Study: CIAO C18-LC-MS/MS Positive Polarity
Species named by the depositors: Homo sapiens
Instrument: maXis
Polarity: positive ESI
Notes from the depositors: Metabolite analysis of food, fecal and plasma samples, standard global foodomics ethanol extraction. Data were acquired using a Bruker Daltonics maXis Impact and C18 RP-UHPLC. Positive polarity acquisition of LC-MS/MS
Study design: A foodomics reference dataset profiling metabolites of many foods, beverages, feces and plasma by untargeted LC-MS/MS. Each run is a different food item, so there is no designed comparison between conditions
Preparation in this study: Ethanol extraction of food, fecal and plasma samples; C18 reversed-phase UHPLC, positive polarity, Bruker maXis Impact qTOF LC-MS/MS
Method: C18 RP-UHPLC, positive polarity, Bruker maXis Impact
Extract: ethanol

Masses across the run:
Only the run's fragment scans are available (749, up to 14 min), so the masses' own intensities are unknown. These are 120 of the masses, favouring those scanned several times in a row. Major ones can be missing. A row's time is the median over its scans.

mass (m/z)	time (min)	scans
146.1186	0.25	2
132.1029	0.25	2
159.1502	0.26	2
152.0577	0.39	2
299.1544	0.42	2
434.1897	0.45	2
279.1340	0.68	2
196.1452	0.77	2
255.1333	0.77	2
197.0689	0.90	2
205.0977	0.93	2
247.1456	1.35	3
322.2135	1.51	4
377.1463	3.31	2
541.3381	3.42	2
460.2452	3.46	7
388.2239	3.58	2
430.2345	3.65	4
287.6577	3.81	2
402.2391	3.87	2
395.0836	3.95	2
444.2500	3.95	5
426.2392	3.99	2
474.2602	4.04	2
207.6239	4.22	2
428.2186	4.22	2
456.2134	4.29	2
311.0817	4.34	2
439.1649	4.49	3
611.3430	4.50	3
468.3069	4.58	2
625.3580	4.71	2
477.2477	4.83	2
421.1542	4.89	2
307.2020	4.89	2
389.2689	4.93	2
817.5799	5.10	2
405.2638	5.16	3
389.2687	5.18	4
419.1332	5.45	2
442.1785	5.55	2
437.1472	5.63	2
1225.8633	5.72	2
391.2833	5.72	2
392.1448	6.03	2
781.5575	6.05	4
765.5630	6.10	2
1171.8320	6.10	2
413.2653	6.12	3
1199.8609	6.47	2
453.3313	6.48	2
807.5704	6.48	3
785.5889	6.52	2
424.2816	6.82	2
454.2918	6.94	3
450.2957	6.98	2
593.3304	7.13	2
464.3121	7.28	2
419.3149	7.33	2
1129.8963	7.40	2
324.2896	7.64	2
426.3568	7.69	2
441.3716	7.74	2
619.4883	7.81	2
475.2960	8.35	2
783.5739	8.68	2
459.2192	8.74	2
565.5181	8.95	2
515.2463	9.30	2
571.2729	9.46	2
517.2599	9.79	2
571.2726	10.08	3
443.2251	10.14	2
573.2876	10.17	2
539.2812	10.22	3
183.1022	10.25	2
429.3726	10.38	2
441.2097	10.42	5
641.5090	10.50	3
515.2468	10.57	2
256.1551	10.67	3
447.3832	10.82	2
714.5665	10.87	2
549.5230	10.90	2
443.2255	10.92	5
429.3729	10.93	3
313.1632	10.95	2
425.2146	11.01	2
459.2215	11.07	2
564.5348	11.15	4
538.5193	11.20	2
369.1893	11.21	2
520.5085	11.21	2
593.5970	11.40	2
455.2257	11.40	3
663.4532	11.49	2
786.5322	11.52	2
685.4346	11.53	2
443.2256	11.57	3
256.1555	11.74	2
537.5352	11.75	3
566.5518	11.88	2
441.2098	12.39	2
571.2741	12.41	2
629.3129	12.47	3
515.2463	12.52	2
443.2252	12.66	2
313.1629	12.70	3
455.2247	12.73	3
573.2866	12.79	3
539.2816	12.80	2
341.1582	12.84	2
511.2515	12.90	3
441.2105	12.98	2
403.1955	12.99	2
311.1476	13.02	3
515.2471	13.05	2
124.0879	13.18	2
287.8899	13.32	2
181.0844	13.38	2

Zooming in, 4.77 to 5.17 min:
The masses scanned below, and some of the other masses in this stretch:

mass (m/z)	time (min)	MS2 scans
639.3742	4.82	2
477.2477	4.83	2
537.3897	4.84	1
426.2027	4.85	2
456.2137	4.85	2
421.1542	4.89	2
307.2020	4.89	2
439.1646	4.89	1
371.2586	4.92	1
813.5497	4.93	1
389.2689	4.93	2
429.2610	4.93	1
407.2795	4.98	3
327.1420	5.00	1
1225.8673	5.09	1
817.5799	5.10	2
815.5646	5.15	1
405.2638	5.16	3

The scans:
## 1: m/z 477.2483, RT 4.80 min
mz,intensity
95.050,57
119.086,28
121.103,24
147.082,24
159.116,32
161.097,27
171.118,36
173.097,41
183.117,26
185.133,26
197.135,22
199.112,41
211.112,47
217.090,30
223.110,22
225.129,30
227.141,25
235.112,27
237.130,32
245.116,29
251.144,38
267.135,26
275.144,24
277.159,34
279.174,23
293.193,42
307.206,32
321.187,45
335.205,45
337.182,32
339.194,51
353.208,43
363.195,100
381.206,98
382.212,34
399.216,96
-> Tentative composition C26H37O8+. Estimated probability 0.55.
Peak assignments: m/z 95.050 C6H7O+; m/z 119.086 C9H11+; m/z 121.103 C9H13+; m/z 147.082 C10H11O+; m/z 159.116 C12H15+; m/z 161.097 C11H13O+; m/z 171.118 C13H15+; m/z 173.097 C12H13O+; m/z 183.117 C14H15+; m/z 185.133 C14H17+; m/z 197.135 C15H17+; m/z 199.112 C14H15O+; m/z 211.112 C15H15O+; m/z 225.129 C16H17O+; m/z 235.112 C17H15O+; m/z 237.130 C17H17O+; m/z 245.116 C15H17O3+; m/z 251.144 C18H19O+; m/z 279.174 C20H23O+; m/z 293.193 C21H25O+; m/z 307.206 C22H27O+; m/z 339.194 C22H27O3+; m/z 363.195 C24H27O3+; m/z 381.206 C24H29O4+; m/z 399.216 C24H31O5+ (C2H6O3 lost)

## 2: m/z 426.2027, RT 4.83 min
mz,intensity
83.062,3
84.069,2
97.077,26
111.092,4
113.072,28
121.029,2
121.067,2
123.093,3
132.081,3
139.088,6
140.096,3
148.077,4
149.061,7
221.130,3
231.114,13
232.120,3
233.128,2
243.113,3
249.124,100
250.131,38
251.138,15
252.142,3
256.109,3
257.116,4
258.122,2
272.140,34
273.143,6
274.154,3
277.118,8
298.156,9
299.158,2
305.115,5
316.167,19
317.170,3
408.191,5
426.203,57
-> Tentative composition C23H28N3O5+. Estimated probability 0.81.
Peak assignments: m/z 97.077 C5H9N2+; m/z 113.072 C5H9N2O+; m/z 139.088 C7H11N2O+; m/z 149.061 C9H9O2+; m/z 231.114 C13H15N2O2+; m/z 249.124 C13H17N2O3+; m/z 251.138 C13H19N2O3+; m/z 272.140 C15H18N3O2+; m/z 277.118 C14H17N2O4+; m/z 298.156 C17H20N3O2+; m/z 305.115 C15H17N2O5+; m/z 316.167 C17H22N3O3+; m/z 408.191 C23H26N3O4+ (H2O lost); m/z 426.203 precursor

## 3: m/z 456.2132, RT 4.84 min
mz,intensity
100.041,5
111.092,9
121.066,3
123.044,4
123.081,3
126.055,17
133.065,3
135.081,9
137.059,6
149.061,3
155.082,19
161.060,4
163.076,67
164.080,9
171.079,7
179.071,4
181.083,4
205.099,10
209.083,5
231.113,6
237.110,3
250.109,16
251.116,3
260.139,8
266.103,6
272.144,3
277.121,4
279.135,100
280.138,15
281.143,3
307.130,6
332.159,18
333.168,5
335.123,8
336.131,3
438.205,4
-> Tentative formulas, best first: C24H30N3O6+, score 0.76. Top candidate: [M+H]+ of C24H29N3O6. If C24H30N3O6+: fragment formulas: 438.205 C24H28N3O5+, 335.123 C16H19N2O6+, 332.159 C17H22N3O4+, 307.130 C15H19N2O5+, 279.135 C14H19N2O4+, 266.103 C13H16NO5+, 260.139 C14H18N3O2+, 250.109 C13H16NO4+, 231.113 C13H15N2O2+, 205.099 C11H13N2O2+, 181.083 C5H13N2O5+, 163.076 C10H11O2+, 161.060 C10H9O2+, 155.082 C7H11N2O2+, 135.081 C9H11O+, 126.055 C6H8NO2+, 111.092 C6H11N2+.

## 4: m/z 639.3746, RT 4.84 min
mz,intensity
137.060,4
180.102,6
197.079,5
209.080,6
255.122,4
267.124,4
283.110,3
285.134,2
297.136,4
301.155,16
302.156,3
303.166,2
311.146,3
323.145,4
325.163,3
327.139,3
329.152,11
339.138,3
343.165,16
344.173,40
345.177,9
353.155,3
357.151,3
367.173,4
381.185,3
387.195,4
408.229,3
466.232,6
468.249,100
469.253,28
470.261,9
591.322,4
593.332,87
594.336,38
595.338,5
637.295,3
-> Ion C35H51N4O7+, likely [M+H]+ of C35H50N4O7; structure open. Estimated probability 0.91. Likely class: Tetrapyrroles and derivatives.
Peak assignments: m/z 180.102 C10H14NO2+; m/z 197.079 C5H13N2O6+; m/z 301.155 C17H21N2O3+; m/z 344.173 C16H26NO7+; m/z 466.232 C26H32N3O5+; m/z 468.249 C26H34N3O5+; m/z 591.322 C33H43N4O6+; m/z 593.332 C33H45N4O6+ (C2H6O lost)

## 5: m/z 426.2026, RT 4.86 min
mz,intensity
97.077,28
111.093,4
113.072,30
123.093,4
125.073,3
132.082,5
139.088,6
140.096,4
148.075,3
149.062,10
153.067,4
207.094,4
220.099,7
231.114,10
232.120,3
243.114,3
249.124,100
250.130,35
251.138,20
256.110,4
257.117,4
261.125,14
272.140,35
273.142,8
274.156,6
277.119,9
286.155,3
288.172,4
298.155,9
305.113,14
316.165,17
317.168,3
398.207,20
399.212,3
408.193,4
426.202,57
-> Tentative composition C23H28N3O5+. Estimated probability 0.81.
Peak assignments: m/z 97.077 C5H9N2+; m/z 111.093 C6H11N2+; m/z 113.072 C5H9N2O+; m/z 132.082 C9H10N+; m/z 139.088 C7H11N2O+; m/z 149.062 C9H9O2+; m/z 153.067 C7H9N2O2+; m/z 207.094 C14H11N2+; m/z 220.099 C12H14NO3+; m/z 231.114 C13H15N2O2+; m/z 249.124 C13H17N2O3+; m/z 251.138 C13H19N2O3+; m/z 257.117 C16H17O3+; m/z 261.125 C14H17N2O3+; m/z 272.140 C15H18N3O2+; m/z 274.156 C15H20N3O2+; m/z 277.119 C14H17N2O4+; m/z 298.155 C17H20N3O2+; m/z 305.113 C15H17N2O5+; m/z 316.165 C17H22N3O3+; m/z 398.207 C22H28N3O4+ (CO lost); m/z 426.202 precursor

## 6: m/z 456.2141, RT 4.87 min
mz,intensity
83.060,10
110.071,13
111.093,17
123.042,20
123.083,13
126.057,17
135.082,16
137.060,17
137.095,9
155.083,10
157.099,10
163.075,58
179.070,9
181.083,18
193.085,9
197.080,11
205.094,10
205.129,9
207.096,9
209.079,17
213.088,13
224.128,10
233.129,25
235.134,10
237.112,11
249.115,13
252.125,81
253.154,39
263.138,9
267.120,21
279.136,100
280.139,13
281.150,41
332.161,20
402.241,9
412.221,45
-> Tentative formulas, best first: C24H30N3O6+, score 0.14. Low-mass fragments fit 135.082 C9H11O+, 126.057 C6H8NO2+, 111.093 C6H11N2+.

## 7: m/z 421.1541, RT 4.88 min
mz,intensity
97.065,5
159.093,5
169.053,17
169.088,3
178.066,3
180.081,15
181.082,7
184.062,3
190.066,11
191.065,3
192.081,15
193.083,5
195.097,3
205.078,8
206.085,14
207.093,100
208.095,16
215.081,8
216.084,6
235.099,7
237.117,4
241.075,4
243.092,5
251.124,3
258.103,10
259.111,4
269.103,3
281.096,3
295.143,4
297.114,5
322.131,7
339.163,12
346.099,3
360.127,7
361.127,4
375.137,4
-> C22H21ClN6O, [M+H]+: Losartan Carboxaldehyde or an isomer (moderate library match). CCCCc1nc(Cl)c(C=O)n1Cc1ccc(-c2ccccc2-c2nn[nH]n2)cc1.
Peak assignments: m/z 180.081 C13H10N+; m/z 184.062 C9H6N5+; m/z 190.066 C14H8N+; m/z 192.081 C14H10N+; m/z 241.075 C17H9N2+; m/z 243.092 C17H11N2+; m/z 339.163 C22H19N4+ (H3ClN2O lost)

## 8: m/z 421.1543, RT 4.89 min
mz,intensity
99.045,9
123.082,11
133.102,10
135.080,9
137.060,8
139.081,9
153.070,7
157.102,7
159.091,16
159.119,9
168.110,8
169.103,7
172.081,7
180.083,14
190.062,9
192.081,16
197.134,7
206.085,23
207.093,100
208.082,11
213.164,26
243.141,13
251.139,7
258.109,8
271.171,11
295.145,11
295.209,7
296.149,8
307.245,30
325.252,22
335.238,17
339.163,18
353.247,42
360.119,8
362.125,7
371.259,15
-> Tentatively Losartan Carboxaldehyde, CCCCc1nc(Cl)c(C=O)n1Cc1ccc(-c2ccccc2-c2nn[nH]n2)cc1 (C22H21ClN6O, [M+H]+). Estimated probability 0.58. Likely class: Azoles.
Peak assignments: m/z 133.102 C10H13+; m/z 135.080 C9H11O+; m/z 153.070 C12H9+; m/z 157.102 C12H13+; m/z 159.091 C10H11N2+; m/z 180.083 C13H10N+; m/z 192.081 C14H10N+; m/z 197.134 C15H17+; m/z 296.149 C16H18N5O+; m/z 339.163 C22H19N4+ (H3ClN2O lost)
Chance of each structure for C22H21ClN6O [M+H]+: Losartan Carboxaldehyde, CCCCc1nc(Cl)c(C=O)n1Cc1ccc(-c2ccccc2-c2nn[nH]n2)cc1 (58%); none of these (42%)

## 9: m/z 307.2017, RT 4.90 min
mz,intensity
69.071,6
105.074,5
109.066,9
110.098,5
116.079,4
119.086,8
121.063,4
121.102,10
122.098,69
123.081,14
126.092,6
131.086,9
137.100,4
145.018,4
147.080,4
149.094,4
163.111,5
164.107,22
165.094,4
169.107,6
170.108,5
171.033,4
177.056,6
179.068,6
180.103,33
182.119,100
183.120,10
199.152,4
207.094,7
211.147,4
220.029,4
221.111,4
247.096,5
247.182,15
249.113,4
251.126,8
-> Tentative composition C17H27N2O3+. Estimated probability 0.51.
Peak assignments: m/z 69.071 C5H9+; m/z 109.066 C7H9O+; m/z 110.098 C7H12N+; m/z 119.086 C9H11+; m/z 121.102 C9H13+; m/z 122.098 C8H12N+; m/z 126.092 C7H12NO+; m/z 131.086 C10H11+; m/z 147.080 C10H11O+; m/z 164.107 C10H14NO+; m/z 177.056 C10H9O3+; m/z 180.103 C10H14NO2+; m/z 182.119 C10H16NO2+; m/z 247.182 C15H23N2O+ (C2H4O2 lost)

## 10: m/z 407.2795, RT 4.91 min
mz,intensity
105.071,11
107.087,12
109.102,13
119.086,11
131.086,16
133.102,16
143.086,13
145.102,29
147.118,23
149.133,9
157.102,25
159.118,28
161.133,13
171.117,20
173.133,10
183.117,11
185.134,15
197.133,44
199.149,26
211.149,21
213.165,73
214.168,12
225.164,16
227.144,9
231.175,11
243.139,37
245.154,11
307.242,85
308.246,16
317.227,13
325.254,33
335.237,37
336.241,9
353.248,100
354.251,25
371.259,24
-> Neutral formula C24H38O5 ([M+H]+); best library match 3-alpha-7-beta-12-keto, SMILES CC(CCC(=O)O)C1CCC2C3C(O)CC4CC(O)CCC4(C)C3CC(=O)C12C. No standard was run, so an isomer is possible.
Peak assignments: m/z 105.071 C8H9+; m/z 107.087 C8H11+; m/z 109.102 C8H13+; m/z 119.086 C9H11+; m/z 131.086 C10H11+; m/z 133.102 C10H13+; m/z 143.086 C11H11+; m/z 145.102 C11H13+; m/z 147.118 C11H15+; m/z 149.133 C11H17+; m/z 157.102 C12H13+; m/z 159.118 C12H15+; m/z 161.133 C12H17+; m/z 171.117 C13H15+; m/z 173.133 C13H17+; m/z 183.117 C14H15+; m/z 185.134 C14H17+; m/z 197.133 C15H17+; m/z 199.149 C15H19+; m/z 211.149 C16H19+; m/z 213.165 C16H21+; m/z 231.175 C16H23O+; m/z 245.154 C16H21O2+; m/z 307.242 C23H31+; m/z 317.227 C24H29+; m/z 325.254 C23H33O+; m/z 335.237 C24H31O+; m/z 353.248 C24H33O2+ (3 H2O lost); m/z 371.259 C24H35O3+ (2 H2O lost)

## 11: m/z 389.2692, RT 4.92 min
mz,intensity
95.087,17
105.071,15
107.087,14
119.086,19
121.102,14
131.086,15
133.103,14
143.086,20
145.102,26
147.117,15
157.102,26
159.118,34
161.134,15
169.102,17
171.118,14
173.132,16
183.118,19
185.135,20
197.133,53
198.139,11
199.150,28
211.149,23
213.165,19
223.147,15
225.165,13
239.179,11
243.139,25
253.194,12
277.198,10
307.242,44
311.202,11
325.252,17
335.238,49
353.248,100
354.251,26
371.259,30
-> The ion is C24H37O4+. Estimated probability 1.00. Likely class: Steroids and steroid derivatives.
Peak assignments: m/z 95.087 C7H11+; m/z 105.071 C8H9+; m/z 107.087 C8H11+; m/z 119.086 C9H11+; m/z 121.102 C9H13+; m/z 131.086 C10H11+; m/z 133.103 C10H13+; m/z 143.086 C11H11+; m/z 145.102 C11H13+; m/z 147.117 C11H15+; m/z 157.102 C12H13+; m/z 159.118 C12H15+; m/z 161.134 C12H17+; m/z 169.102 C13H13+; m/z 171.118 C13H15+; m/z 173.132 C13H17+; m/z 183.118 C14H15+; m/z 185.135 C14H17+; m/z 197.133 C15H17+; m/z 199.150 C15H19+; m/z 211.149 C16H19+; m/z 213.165 C16H21+; m/z 225.165 C17H21+; m/z 239.179 C18H23+; m/z 243.139 C16H19O2+; m/z 253.194 C19H25+; m/z 277.198 C21H25+; m/z 307.242 C23H31+; m/z 311.202 C21H27O2+; m/z 325.252 C23H33O+ (CH2O2 + H2O lost); m/z 335.238 C24H31O+ (3 H2O lost); m/z 353.248 C24H33O2+ (2 H2O lost); m/z 371.259 C24H35O3+ (H2O lost)

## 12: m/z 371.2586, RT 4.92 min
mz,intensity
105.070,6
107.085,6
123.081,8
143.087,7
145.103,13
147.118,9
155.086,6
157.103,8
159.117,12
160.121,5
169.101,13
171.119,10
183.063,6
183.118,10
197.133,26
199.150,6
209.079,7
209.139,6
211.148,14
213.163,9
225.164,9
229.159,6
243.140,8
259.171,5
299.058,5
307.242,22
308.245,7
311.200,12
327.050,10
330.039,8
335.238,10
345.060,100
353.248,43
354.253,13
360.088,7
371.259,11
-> Appears at about the same time as scan 10, and together they fit one molecule, C24H38O5, as [M+H]+ there and [M+H-2H2O]+ here. That would make the ion C24H35O3+.
Peak assignments: m/z 105.070 C8H9+; m/z 107.085 C8H11+; m/z 143.087 C11H11+; m/z 145.103 C11H13+; m/z 147.118 C11H15+; m/z 155.086 C12H11+; m/z 157.103 C12H13+; m/z 159.117 C12H15+; m/z 169.101 C13H13+; m/z 171.119 C13H15+; m/z 183.118 C14H15+; m/z 197.133 C15H17+; m/z 199.150 C15H19+; m/z 211.148 C16H19+; m/z 213.163 C16H21+; m/z 225.164 C17H21+; m/z 229.159 C16H21O+; m/z 243.140 C16H19O2+; m/z 259.171 C17H23O2+; m/z 307.242 C23H31+ (CH2O2 + H2O lost); m/z 311.200 C21H27O2+ (C3H8O lost); m/z 335.238 C24H31O+ (2 H2O lost); m/z 353.248 C24H33O2+ (H2O lost); m/z 371.259 precursor

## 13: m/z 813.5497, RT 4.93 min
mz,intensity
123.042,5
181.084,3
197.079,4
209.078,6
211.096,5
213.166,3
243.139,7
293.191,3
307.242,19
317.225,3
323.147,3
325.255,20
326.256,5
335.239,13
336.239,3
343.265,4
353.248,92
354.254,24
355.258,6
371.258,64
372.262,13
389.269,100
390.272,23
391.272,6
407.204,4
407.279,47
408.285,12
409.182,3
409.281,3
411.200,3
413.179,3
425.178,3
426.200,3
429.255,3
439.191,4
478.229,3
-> Comes out with scan 10, and the two masses fit one molecule, C24H38O5, as [M+H]+ there and [2M+H]+ here. That would make the ion C48H77O10+.
Peak assignments: m/z 211.096 C11H15O4+; m/z 243.139 C16H19O2+; m/z 307.242 C23H31+; m/z 325.255 C23H33O+; m/z 335.239 C24H31O+; m/z 353.248 C24H33O2+; m/z 371.258 C24H35O3+; m/z 389.269 C24H37O4+; m/z 407.279 C24H39O5+; m/z 439.191 C29H27O4+

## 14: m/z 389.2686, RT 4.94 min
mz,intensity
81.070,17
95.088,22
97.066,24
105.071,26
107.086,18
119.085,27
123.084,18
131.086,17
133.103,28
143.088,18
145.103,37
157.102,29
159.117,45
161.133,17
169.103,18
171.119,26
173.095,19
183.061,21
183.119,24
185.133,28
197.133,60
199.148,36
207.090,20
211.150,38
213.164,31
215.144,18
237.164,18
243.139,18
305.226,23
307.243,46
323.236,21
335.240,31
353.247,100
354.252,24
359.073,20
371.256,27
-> The ion is C24H37O4+. Estimated probability 1.00. Likely class: Steroids and steroid derivatives.
Peak assignments: m/z 81.070 C6H9+; m/z 97.066 C6H9O+; m/z 105.071 C8H9+; m/z 107.086 C8H11+; m/z 119.085 C9H11+; m/z 131.086 C10H11+; m/z 133.103 C10H13+; m/z 145.103 C11H13+; m/z 157.102 C12H13+; m/z 159.117 C12H15+; m/z 161.133 C12H17+; m/z 169.103 C13H13+; m/z 171.119 C13H15+; m/z 173.095 C12H13O+; m/z 183.119 C14H15+; m/z 185.133 C14H17+; m/z 197.133 C15H17+; m/z 199.148 C15H19+; m/z 211.150 C16H19+; m/z 213.164 C16H21+; m/z 215.144 C15H19O+; m/z 243.139 C16H19O2+; m/z 305.226 C23H29+; m/z 307.243 C23H31+; m/z 323.236 C23H31O+; m/z 335.240 C24H31O+ (3 H2O lost); m/z 353.247 C24H33O2+ (2 H2O lost)

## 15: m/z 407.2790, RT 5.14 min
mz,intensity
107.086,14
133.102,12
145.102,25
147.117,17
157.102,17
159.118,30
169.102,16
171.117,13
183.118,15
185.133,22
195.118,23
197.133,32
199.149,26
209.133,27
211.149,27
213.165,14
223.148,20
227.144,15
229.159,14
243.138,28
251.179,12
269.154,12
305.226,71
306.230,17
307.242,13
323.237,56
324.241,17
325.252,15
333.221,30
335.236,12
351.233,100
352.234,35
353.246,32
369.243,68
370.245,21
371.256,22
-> The ion is C24H39O5+. Estimated probability 1.00. Likely class: Steroids and steroid derivatives.
Peak assignments: m/z 107.086 C8H11+; m/z 133.102 C10H13+; m/z 145.102 C11H13+; m/z 147.117 C11H15+; m/z 157.102 C12H13+; m/z 159.118 C12H15+; m/z 169.102 C13H13+; m/z 171.117 C13H15+; m/z 183.118 C14H15+; m/z 185.133 C14H17+; m/z 195.118 C15H15+; m/z 197.133 C15H17+; m/z 199.149 C15H19+; m/z 209.133 C16H17+; m/z 211.149 C16H19+; m/z 213.165 C16H21+; m/z 223.148 C17H19+; m/z 229.159 C16H21O+; m/z 305.226 C23H29+; m/z 307.242 C23H31+; m/z 323.237 C23H31O+; m/z 325.252 C23H33O+; m/z 335.236 C24H31O+; m/z 353.246 C24H33O2+ (3 H2O lost); m/z 371.256 C24H35O3+ (2 H2O lost)

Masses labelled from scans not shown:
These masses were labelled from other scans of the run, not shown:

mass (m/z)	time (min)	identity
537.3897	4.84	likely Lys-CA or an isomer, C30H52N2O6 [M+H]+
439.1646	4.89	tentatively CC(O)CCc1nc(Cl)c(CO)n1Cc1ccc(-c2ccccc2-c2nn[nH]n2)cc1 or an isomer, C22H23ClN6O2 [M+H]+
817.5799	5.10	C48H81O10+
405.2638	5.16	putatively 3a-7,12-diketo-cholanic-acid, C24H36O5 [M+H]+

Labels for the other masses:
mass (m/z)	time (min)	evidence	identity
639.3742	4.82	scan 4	probably C35H50N4O7 [M+H]+
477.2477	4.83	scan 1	tentatively C26H37O8+
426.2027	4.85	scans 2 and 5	tentatively C23H28N3O5+
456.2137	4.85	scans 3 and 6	unknown
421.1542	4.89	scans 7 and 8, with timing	tentatively Losartan Carboxaldehyde or an isomer, C22H21ClN6O [M+H]+, though it may just be [M+H-H2O]+ of the molecule that gives 439.1646 (C22H23ClN6O2)
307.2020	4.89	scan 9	tentatively C17H27N2O3+
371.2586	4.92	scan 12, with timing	probably [M+H-2H2O]+ of the molecule that gives 407.2795 (putatively 3-alpha-7-beta-12-keto)
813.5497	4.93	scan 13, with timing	probably [2M+H]+ of the molecule that gives 407.2795 (putatively 3-alpha-7-beta-12-keto)
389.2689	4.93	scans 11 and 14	C24H37O4+
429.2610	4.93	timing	probably [M+Na]+ of the molecule that gives 407.2795 (putatively 3-alpha-7-beta-12-keto)
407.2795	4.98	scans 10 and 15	putatively 3-alpha-7-beta-12-keto, C24H38O5 [M+H]+
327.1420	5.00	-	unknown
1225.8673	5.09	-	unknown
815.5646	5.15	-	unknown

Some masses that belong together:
- At 4.98 min, 4 masses probably come from one molecule, putatively 3-alpha-7-beta-12-keto (C24H38O5): 407.2795 [M+H]+, 429.2610 [M+Na]+, 371.2586 [M+H-2H2O]+ and 813.5497 [2M+H]+.